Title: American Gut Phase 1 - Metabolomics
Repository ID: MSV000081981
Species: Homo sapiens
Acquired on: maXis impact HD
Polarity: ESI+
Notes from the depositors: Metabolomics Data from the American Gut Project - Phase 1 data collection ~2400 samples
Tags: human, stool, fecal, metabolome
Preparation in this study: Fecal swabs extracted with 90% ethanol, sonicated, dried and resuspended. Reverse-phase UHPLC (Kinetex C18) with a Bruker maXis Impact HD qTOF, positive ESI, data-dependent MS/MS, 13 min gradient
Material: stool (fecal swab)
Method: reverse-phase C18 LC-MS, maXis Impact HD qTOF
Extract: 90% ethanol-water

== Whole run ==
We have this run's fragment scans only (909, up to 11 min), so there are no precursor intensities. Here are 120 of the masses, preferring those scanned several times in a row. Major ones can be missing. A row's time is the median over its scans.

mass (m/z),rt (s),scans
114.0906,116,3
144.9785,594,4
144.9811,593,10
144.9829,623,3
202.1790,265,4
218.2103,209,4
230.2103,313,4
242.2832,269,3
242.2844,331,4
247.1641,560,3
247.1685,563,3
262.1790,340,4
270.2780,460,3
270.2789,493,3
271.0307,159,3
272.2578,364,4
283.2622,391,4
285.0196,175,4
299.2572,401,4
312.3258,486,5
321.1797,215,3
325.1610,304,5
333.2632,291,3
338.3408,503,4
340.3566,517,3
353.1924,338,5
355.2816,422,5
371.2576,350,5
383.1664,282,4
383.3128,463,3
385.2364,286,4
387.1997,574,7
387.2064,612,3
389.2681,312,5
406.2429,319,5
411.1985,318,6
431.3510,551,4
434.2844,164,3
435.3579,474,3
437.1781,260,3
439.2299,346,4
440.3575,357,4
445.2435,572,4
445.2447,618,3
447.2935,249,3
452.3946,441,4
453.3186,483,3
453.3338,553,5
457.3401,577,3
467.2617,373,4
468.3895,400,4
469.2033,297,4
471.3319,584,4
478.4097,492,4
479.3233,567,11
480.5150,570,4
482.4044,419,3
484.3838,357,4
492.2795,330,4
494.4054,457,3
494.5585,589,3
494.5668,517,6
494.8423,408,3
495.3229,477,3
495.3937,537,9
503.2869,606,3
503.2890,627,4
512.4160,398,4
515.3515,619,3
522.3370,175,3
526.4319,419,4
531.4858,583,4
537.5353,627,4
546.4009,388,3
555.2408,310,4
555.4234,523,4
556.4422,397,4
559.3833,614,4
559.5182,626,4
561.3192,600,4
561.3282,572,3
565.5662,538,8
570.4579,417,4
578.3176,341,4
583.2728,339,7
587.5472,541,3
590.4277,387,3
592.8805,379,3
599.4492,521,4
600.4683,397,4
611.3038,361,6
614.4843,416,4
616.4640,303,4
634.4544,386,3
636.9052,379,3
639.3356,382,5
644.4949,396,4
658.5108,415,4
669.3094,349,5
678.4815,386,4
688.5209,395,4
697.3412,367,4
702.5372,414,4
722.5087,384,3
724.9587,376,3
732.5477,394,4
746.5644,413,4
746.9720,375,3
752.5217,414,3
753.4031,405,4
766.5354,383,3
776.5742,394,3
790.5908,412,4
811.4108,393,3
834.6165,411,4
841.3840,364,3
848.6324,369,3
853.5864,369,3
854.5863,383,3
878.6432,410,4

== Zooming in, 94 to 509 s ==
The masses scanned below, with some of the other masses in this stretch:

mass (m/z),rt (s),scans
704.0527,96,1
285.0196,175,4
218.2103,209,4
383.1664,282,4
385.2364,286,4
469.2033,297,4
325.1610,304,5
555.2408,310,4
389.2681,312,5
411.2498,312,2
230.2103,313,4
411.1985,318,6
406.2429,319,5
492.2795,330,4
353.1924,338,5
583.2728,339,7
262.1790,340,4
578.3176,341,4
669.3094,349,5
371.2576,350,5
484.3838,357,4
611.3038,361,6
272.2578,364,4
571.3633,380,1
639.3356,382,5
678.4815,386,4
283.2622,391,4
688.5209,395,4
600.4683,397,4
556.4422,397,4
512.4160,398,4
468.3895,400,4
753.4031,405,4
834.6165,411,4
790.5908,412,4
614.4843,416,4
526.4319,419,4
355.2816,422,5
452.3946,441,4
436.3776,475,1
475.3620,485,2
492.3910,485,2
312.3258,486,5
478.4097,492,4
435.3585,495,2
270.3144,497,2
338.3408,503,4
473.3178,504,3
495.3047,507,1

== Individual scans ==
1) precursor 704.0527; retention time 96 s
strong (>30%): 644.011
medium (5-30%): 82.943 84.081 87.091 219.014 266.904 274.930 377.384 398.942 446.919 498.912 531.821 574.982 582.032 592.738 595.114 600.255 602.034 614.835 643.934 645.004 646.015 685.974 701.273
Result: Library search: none. No formula scored well. Low-mass fragments fit 87.091 C4H11N2+, 84.081 C5H10N+.

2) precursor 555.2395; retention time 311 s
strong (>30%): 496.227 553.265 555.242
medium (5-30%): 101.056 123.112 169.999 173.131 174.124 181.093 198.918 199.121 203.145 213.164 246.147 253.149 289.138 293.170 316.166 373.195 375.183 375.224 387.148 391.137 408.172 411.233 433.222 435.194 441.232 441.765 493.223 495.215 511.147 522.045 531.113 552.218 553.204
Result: Best ion formula, uncertain: C25H40NaO12+. A better scan would help confirm this.

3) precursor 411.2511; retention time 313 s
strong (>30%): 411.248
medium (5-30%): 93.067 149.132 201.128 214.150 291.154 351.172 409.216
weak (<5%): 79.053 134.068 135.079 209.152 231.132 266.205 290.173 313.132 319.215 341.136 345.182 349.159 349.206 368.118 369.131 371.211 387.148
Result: Best ion formula, uncertain: C24H36NaO4+. A better scan would help confirm this.

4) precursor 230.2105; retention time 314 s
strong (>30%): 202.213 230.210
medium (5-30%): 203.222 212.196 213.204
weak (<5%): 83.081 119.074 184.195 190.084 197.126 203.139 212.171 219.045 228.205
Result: The ion is C13H28NO2+. A better scan would help confirm this.

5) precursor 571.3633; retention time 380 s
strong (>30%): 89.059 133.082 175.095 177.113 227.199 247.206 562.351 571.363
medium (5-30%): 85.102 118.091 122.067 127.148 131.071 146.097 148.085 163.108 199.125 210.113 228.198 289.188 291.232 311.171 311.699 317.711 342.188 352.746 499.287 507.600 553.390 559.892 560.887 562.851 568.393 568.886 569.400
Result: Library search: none. No formula scored well. Low-mass fragments fit 146.097 C10H12N+, 127.148 C9H19+, 89.059 C4H9O2+, 85.102 C6H13+.

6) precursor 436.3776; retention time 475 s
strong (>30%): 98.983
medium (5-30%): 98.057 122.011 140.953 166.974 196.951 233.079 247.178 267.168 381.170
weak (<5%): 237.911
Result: The ion is C27H50NO3+. A better scan would help confirm this. Much of the strong signal is not assigned to this ion.

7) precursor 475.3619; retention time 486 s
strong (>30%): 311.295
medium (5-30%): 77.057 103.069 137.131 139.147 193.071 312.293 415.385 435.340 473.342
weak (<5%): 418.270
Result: Best ion formula, uncertain: C26H51O7+. A better scan would help confirm this.
Peaks:
  139.147 = C10H19+
  193.071 = C7H13O6+
  311.295 = C20H39O2+

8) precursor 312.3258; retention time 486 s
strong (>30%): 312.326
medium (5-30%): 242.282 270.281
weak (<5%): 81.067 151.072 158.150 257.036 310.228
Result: Best ion formula, uncertain: C20H42NO+. A better scan would help confirm this.

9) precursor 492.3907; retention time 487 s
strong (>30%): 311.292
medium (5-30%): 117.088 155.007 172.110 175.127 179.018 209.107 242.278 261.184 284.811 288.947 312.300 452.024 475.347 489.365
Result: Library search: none. Ranked ion formulas (unconfirmed): C26H54NO7+, score 0.21.

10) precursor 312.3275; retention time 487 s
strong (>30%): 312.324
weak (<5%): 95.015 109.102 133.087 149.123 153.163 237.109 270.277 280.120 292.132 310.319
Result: Best ion formula, uncertain: C20H42NO+. A better scan would help confirm this.

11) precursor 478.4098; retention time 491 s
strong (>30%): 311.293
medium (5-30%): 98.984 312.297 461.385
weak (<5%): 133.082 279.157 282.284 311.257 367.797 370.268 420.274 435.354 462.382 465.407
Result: The ion is C26H56NO6+. Much of the strong signal is not assigned to this ion.

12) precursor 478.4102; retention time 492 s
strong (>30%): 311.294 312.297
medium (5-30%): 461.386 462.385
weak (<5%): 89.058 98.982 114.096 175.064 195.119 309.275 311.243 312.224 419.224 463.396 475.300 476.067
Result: The ion is C26H56NO6+. Much of the strong signal is not assigned to this ion.

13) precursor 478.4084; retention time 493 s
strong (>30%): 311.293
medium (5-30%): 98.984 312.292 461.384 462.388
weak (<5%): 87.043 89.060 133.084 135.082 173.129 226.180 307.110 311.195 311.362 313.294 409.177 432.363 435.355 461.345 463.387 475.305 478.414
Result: The ion is C26H56NO6+. Much of the strong signal is not assigned to this ion.

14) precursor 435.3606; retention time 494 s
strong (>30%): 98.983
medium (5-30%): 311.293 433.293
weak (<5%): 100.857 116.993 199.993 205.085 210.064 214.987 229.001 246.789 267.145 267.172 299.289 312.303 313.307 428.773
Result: The ion is C24H52O4P+. A better scan would help confirm this.

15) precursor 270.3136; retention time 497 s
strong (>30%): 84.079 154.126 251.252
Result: Best ion formula, uncertain: C18H40N+. A better scan would help confirm this.

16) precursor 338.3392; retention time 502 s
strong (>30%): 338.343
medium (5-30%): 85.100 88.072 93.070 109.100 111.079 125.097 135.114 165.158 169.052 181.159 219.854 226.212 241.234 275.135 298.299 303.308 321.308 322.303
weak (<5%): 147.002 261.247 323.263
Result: The ion is C22H44NO+. A better scan would help confirm this.

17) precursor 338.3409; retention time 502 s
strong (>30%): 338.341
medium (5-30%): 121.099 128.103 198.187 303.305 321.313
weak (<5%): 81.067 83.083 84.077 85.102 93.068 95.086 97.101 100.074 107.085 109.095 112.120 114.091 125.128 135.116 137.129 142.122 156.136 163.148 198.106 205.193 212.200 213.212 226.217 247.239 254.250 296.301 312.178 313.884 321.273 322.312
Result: Tentatively the lipid FA 22:1 amide (C22H43NO, [M+H]+).

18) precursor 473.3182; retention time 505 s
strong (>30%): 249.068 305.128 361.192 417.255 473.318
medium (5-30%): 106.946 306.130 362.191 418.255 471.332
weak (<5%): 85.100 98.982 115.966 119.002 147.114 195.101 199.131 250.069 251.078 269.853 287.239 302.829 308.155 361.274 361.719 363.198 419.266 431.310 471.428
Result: C29H46O3P+; most likely C29H45O3P as [M+H]+. No structure assigned. A better scan would help confirm this.
Peaks:
  361.192 = C21H30O3P+
  417.255 = C25H38O3P+ (C4H8 lost)
  473.318 = C29H46O3P+ (precursor)
Structure candidates for C29H45O3P [M+H]+, most likely first:
  bis(2,4-ditert-butylphenyl) methyl phosphite, COP(Oc1ccc(C(C)(C)C)cc1C(C)(C)C)Oc1ccc(C(C)(C)C)cc1C(C)(C)C 0.24
  CC(C)(C)c1ccc(OP(C)(=O)Oc2ccc(C(C)(C)C)cc2C(C)(C)C)c(C(C)(C)C)c1 0.07
  Cc1cc(C(C)(C)C)c(OP(O)Oc2ccc(C(C)(C)C)cc2C(C)(C)C)c(C(C)(C)C)c1 0.03
  something else 0.66

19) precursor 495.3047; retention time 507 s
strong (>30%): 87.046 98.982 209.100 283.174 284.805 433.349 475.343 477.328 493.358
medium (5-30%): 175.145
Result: Best ion formula, uncertain: C29H44NaO5+. Another ion of the same compound would help confirm this.

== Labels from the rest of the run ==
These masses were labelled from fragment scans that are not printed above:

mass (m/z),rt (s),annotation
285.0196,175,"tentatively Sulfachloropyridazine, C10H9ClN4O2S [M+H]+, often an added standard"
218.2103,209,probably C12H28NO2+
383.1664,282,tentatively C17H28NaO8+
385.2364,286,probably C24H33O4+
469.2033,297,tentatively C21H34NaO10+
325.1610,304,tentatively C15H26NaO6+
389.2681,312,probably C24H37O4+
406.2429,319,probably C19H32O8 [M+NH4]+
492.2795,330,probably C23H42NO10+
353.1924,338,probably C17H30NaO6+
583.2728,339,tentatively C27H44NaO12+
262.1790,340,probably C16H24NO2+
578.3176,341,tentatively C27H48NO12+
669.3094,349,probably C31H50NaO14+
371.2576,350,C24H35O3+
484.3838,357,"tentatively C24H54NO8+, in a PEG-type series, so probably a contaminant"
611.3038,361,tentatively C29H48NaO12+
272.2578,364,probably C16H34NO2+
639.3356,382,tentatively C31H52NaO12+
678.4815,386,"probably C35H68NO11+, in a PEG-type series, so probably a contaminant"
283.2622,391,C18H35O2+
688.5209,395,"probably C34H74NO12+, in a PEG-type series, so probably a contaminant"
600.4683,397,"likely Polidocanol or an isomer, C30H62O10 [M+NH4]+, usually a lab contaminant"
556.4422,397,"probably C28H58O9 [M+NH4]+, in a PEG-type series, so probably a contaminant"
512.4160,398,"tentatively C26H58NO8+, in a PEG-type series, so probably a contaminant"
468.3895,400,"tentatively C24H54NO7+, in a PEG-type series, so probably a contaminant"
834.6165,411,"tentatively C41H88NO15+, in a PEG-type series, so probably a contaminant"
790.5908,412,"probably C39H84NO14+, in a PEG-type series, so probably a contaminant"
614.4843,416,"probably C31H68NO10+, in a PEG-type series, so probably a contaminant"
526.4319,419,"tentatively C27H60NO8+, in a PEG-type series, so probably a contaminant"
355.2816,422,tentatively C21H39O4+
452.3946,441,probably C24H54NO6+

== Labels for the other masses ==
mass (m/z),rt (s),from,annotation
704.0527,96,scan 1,unknown
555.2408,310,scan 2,tentatively C25H40NaO12+
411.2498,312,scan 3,tentatively C24H36NaO4+
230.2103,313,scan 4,probably C13H28NO2+
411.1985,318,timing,probably [M+Na]+ of the molecule that gives 406.2429 (C19H32O8)
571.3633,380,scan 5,unknown
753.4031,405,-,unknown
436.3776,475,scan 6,probably C27H50NO3+ (the spectrum may be mixed)
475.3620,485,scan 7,tentatively C26H51O7+
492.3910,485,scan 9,unknown
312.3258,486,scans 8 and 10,tentatively C20H42NO+
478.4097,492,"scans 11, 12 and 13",probably C26H56NO6+ (the spectrum may be mixed)
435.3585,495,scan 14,probably C24H52O4P+
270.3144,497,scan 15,tentatively C18H40N+
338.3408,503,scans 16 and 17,"tentatively FA 22:1 amide, C22H43NO [M+H]+, usually a lab contaminant"
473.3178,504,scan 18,probably C29H45O3P [M+H]+
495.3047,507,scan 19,tentatively C29H44NaO5+

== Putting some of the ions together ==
- At 319 s, 2 masses probably come from one molecule, C19H32O8: 406.2429 [M+NH4]+ and 411.1985 [M+Na]+.